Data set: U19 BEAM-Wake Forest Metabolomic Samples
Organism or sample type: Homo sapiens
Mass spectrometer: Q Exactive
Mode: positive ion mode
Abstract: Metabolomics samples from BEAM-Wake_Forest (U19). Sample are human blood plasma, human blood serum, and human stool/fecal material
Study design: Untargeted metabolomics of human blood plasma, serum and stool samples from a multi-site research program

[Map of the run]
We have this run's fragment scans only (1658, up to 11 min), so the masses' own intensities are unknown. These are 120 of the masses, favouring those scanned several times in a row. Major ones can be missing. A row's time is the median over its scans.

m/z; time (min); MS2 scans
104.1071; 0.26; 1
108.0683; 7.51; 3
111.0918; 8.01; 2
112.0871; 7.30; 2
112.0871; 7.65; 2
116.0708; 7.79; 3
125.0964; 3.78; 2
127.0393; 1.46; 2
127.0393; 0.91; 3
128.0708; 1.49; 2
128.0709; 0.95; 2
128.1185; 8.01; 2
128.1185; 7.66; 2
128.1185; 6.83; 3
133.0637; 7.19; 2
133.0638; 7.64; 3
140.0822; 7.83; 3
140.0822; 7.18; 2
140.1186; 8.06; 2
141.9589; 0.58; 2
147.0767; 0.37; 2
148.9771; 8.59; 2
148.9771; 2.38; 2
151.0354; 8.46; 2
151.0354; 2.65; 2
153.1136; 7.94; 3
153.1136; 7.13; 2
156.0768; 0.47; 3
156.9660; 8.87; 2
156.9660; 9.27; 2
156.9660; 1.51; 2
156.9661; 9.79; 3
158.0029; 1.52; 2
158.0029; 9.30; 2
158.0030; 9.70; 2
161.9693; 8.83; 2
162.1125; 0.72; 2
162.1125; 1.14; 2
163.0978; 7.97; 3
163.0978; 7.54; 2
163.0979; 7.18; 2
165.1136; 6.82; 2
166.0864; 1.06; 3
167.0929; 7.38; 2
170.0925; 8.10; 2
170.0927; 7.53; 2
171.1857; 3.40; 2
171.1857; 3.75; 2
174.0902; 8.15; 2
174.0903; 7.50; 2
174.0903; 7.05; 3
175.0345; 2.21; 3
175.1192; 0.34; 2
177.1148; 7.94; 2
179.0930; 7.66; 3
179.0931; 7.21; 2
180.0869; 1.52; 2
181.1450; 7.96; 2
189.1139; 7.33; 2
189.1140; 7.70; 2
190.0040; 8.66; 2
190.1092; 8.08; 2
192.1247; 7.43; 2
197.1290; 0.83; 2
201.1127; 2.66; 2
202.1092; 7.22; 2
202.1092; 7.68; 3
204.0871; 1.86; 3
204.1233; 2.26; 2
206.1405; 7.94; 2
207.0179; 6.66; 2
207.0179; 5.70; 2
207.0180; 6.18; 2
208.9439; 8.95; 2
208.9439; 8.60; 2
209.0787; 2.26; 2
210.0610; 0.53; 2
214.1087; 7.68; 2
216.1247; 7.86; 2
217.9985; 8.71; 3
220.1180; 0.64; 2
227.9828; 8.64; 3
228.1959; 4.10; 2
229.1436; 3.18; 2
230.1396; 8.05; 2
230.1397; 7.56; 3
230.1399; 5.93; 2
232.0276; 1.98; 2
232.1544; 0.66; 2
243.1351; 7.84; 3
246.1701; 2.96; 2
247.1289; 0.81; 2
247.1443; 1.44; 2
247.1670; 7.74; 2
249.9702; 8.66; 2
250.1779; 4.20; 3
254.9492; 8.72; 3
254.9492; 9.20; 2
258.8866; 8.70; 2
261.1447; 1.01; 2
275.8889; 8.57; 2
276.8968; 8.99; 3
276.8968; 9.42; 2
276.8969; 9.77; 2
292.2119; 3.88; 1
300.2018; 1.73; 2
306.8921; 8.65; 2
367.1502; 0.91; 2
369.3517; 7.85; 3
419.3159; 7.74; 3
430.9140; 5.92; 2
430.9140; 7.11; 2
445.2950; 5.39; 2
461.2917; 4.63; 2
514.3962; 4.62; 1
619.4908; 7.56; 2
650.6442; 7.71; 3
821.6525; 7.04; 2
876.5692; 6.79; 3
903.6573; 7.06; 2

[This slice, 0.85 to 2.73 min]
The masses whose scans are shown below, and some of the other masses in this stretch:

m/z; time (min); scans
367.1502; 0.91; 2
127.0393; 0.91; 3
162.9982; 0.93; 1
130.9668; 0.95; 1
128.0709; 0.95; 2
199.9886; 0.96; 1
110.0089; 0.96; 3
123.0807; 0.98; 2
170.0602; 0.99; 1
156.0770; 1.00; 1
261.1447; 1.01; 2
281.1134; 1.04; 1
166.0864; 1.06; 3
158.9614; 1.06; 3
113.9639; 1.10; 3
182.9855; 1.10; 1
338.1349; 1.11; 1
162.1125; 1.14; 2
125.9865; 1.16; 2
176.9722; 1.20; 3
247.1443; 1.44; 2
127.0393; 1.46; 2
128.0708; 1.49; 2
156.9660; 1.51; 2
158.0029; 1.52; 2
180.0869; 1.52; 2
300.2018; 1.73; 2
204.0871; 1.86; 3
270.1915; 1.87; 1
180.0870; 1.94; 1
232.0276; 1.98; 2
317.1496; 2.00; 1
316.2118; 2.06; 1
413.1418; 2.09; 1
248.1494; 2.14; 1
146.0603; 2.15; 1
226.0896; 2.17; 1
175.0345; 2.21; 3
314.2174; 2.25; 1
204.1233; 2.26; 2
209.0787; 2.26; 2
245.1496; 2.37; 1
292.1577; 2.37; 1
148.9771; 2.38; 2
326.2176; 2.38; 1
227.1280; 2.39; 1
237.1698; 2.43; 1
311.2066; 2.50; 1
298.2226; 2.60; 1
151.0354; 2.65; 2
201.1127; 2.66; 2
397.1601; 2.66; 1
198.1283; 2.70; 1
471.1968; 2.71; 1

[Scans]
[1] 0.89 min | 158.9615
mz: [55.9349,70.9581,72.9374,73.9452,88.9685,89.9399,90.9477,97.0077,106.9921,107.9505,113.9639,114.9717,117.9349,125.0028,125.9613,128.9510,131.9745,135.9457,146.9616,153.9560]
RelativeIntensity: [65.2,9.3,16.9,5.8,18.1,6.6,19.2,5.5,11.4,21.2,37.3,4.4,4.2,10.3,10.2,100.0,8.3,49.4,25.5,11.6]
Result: Likely salt cluster ion. Confidence 0.80.

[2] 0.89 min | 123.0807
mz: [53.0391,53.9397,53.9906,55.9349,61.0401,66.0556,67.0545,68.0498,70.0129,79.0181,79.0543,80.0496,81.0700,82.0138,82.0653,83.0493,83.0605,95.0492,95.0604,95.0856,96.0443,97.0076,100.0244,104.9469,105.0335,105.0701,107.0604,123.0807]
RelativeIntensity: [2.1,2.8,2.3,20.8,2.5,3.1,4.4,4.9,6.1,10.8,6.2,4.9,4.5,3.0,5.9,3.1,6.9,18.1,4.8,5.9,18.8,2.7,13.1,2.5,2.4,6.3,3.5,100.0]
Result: Ion C8H11O+, likely [M+H]+ of C8H10O; structure open.

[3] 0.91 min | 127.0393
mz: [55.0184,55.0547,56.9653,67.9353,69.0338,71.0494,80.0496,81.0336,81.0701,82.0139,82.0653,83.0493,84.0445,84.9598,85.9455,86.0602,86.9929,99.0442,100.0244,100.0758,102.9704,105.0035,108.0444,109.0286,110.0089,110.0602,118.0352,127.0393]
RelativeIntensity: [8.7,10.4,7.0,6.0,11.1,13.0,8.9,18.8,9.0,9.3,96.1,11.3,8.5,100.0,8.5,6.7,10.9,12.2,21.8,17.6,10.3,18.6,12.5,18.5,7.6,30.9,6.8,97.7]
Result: Composition C6H7O3+; not identified further. A better scan would help confirm this. Much of the strong signal is not assigned to this ion.

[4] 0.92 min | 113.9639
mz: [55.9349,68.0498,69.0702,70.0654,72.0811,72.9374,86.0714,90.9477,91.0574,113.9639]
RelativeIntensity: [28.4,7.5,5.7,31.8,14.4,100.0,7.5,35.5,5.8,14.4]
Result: Reads as iron adduct ion (FeC2H4NO+). Confidence 0.97.

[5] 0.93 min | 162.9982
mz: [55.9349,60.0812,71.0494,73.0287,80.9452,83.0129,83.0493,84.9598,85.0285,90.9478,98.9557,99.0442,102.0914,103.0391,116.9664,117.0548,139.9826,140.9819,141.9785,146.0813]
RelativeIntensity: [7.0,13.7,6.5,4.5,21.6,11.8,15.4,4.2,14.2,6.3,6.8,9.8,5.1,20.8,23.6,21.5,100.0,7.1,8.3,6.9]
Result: Likely inorganic or metal-containing ion. A better scan would help confirm this. Confidence 0.78.

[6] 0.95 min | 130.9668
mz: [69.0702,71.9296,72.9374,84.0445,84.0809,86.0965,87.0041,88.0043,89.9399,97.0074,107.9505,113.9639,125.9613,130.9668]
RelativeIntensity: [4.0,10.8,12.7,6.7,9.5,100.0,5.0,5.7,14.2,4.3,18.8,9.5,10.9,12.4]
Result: Reads as iron adduct ion (FeC2H5NO2+). Confidence 0.97.

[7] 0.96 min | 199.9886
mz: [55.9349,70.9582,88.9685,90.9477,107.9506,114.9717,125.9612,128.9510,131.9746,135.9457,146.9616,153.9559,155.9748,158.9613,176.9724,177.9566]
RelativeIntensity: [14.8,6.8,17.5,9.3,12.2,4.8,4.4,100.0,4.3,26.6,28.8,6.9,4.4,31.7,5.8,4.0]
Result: Likely inorganic or metal-containing ion. Confidence 0.80.

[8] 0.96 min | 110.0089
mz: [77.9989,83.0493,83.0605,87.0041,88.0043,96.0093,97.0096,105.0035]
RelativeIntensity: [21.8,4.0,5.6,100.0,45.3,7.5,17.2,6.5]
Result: Reads as magnesium adduct ion (MgC3H4NO2+). A better scan would help confirm this. Confidence 0.92.

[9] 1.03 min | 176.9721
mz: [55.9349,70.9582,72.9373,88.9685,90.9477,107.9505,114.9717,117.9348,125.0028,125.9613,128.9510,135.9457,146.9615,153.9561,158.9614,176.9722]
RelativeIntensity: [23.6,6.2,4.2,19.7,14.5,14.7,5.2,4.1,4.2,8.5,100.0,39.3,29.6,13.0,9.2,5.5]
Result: Likely inorganic or metal-containing ion. Confidence 0.80.

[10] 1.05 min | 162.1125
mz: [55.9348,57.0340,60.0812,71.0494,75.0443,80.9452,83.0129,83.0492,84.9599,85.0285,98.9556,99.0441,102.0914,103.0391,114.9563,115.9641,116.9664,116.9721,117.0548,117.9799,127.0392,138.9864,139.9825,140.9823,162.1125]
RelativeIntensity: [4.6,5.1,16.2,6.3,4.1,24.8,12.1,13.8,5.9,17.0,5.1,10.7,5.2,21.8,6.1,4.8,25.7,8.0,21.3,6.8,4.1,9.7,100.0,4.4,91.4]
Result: Composition C7H16NO3+; not identified further.

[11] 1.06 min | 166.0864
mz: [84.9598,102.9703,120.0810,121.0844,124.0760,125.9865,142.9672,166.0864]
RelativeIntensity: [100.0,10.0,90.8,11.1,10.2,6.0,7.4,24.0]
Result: [M+H]+ of C9H11NO2, probably Phenylalanine, NC(Cc1ccccc1)C(=O)O.

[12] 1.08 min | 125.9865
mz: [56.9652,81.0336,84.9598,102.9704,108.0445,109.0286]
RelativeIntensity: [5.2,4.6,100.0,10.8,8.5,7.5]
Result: Reads as calcium adduct ion (CaC3H4NO2+). Confidence 0.65.

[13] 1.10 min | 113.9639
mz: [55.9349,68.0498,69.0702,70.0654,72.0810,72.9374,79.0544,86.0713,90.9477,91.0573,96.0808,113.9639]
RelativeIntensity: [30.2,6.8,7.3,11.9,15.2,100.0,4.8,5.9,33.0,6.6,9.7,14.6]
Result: Reads as iron adduct ion (FeC2H4NO+). Confidence 0.97.

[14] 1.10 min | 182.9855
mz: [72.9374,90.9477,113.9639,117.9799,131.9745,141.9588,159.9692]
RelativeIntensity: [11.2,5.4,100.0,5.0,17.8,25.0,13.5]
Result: Likely inorganic or metal-containing ion. Confidence 0.80.

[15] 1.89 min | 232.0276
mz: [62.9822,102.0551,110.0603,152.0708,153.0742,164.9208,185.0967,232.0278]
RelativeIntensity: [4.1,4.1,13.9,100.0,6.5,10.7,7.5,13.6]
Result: Tentatively Paracetamol sulfate, CC(=O)Nc1ccc(OS(=O)(=O)O)cc1 (C8H9NO5S, [M+H]+). This ion alone may not settle the call. Confidence 0.57.
Peak assignments:
232.0278: C8H10NO5S+ (precursor)
152.0708: C8H10NO2+ loss of SO3
110.0603: C6H8NO+
102.0551: C4H8NO2+

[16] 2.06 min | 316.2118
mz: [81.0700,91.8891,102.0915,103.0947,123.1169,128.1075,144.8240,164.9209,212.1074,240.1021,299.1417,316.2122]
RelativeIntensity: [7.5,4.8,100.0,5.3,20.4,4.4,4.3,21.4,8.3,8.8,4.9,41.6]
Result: Ion C16H30NO5+, likely [M+H]+ of C16H29NO5; structure open. A better scan would help confirm this. Confidence 0.78.
Peak assignments:
316.2122: C16H30NO5+ (precursor)
128.1075: C7H14NO+
123.1169: C9H15+
102.0915: C5H12NO+
81.0700: C6H9+

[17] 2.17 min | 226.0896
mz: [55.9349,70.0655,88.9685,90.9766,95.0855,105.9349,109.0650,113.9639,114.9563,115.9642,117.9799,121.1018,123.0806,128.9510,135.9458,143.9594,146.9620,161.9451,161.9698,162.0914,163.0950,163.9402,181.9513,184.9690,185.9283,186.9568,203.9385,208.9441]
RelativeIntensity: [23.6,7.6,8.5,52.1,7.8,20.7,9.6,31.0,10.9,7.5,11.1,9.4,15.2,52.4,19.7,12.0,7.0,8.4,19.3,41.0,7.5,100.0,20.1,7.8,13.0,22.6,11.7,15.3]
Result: Composition C11H16NO2S+; not identified further. A better scan would help confirm this. Much of the strong signal is not assigned to this ion.

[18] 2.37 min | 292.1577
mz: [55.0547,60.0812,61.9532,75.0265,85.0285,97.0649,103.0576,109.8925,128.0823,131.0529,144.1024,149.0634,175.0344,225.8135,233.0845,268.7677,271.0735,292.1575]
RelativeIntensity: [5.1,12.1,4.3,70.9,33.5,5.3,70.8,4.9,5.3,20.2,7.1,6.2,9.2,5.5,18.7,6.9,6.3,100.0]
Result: Ion formula probably C13H26NO4S+. Confidence 0.76.
Peak assignments:
292.1575: C13H26NO4S+ (precursor)
233.0845: C10H17O4S+ loss of C3H9N
149.0634: C6H13O2S+
144.1024: C7H14NO2+
131.0529: C6H11OS+
103.0576: C5H11S+
97.0649: C6H9O+
85.0285: C4H5O2+
75.0265: C3H7S+
60.0812: C3H10N+
55.0547: C4H7+

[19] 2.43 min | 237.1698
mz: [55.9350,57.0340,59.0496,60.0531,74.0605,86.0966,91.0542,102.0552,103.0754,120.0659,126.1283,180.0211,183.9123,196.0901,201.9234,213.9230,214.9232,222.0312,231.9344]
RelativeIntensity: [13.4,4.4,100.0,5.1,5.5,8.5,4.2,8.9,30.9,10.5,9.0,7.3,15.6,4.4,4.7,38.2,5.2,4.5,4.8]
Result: Ion C11H25O5+, likely [M+H]+ of C11H24O5; structure open. Confidence 0.97. Likely class: Organooxygen compounds.
Structure candidates for C11H24O5 [M+H]+, most likely first:
COCCOCCCOCCOCCOC (in silico), p=0.07
COCCOCCOCC(C)OCCOC (in silico), p=0.03
something else, p=0.90
Peak assignments:
103.0754: C5H11O2+
91.0542: C7H7+
59.0496: C3H7O+
57.0340: C3H5O+

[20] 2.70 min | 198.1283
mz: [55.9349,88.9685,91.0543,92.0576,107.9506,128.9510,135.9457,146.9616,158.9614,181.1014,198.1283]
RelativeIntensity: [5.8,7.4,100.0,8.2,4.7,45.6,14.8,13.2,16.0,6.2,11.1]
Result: Composition C14H16N+; not identified further. Confidence 1.00.
Peak assignments:
198.1283: C14H16N+ (precursor)
181.1014: C14H13+ loss of NH3
91.0543: C7H7+

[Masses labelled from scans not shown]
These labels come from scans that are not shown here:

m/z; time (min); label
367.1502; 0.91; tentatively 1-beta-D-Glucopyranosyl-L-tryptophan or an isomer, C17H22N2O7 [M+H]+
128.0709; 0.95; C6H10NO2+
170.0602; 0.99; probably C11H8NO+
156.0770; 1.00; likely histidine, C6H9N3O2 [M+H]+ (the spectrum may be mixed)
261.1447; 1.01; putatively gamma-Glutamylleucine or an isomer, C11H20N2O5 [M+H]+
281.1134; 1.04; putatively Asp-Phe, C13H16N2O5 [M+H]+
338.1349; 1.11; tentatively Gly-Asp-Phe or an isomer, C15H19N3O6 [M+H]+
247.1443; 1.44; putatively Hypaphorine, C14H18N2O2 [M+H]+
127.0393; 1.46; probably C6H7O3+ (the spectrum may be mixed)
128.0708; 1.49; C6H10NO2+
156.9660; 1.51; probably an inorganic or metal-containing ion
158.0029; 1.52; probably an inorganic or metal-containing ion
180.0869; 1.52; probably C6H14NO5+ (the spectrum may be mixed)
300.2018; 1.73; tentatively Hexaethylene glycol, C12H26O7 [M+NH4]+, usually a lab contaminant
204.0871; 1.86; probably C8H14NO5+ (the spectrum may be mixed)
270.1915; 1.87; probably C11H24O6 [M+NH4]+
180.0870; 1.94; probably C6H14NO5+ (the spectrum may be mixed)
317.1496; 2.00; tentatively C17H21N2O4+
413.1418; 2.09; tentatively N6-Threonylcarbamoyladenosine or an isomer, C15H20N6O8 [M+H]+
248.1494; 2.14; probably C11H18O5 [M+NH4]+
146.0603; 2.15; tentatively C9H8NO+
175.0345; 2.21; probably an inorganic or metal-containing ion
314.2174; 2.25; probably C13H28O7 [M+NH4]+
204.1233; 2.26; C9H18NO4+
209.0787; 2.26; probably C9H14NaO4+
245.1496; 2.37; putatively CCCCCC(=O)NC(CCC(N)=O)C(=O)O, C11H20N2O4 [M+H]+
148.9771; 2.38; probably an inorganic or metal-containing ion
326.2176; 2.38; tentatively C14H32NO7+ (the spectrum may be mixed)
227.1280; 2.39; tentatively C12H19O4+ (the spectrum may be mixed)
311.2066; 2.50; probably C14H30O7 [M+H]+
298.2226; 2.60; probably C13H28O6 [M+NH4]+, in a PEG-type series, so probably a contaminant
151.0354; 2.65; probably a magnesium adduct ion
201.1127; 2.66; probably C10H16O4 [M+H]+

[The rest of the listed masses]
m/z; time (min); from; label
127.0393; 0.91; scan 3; probably C6H7O3+ (the spectrum may be mixed)
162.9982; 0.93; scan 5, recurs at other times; probably an inorganic or metal-containing ion (perhaps background, or a peak's tail)
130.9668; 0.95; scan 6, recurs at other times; probably an iron adduct ion (perhaps background, or a peak's tail)
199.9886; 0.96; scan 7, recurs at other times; probably an inorganic or metal-containing ion (perhaps background, or a peak's tail)
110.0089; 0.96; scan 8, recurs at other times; probably a magnesium adduct ion (perhaps background, or a peak's tail)
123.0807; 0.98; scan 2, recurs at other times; probably C8H10O [M+H]+ (perhaps background, or a peak's tail)
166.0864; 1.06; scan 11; likely Phenylalanine, C9H11NO2 [M+H]+
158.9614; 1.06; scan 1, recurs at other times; probably a salt cluster ion (perhaps background, or a peak's tail)
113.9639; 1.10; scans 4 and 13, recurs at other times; probably an iron adduct ion (perhaps background, or a peak's tail)
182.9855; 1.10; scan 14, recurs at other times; probably an inorganic or metal-containing ion (perhaps background, or a peak's tail)
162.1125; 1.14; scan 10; probably C7H16NO3+
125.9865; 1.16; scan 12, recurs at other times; probably a calcium adduct ion (perhaps background, or a peak's tail)
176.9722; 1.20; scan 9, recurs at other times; probably an inorganic or metal-containing ion (perhaps background, or a peak's tail)
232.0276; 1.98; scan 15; tentatively Paracetamol sulfate, C8H9NO5S [M+H]+
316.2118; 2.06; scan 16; probably C16H29NO5 [M+H]+
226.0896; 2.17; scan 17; probably C11H16NO2S+ (the spectrum may be mixed)
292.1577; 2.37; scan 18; tentatively C13H26NO4S+
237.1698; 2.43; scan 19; probably C11H24O5 [M+H]+
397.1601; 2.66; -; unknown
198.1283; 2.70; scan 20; C14H16N+
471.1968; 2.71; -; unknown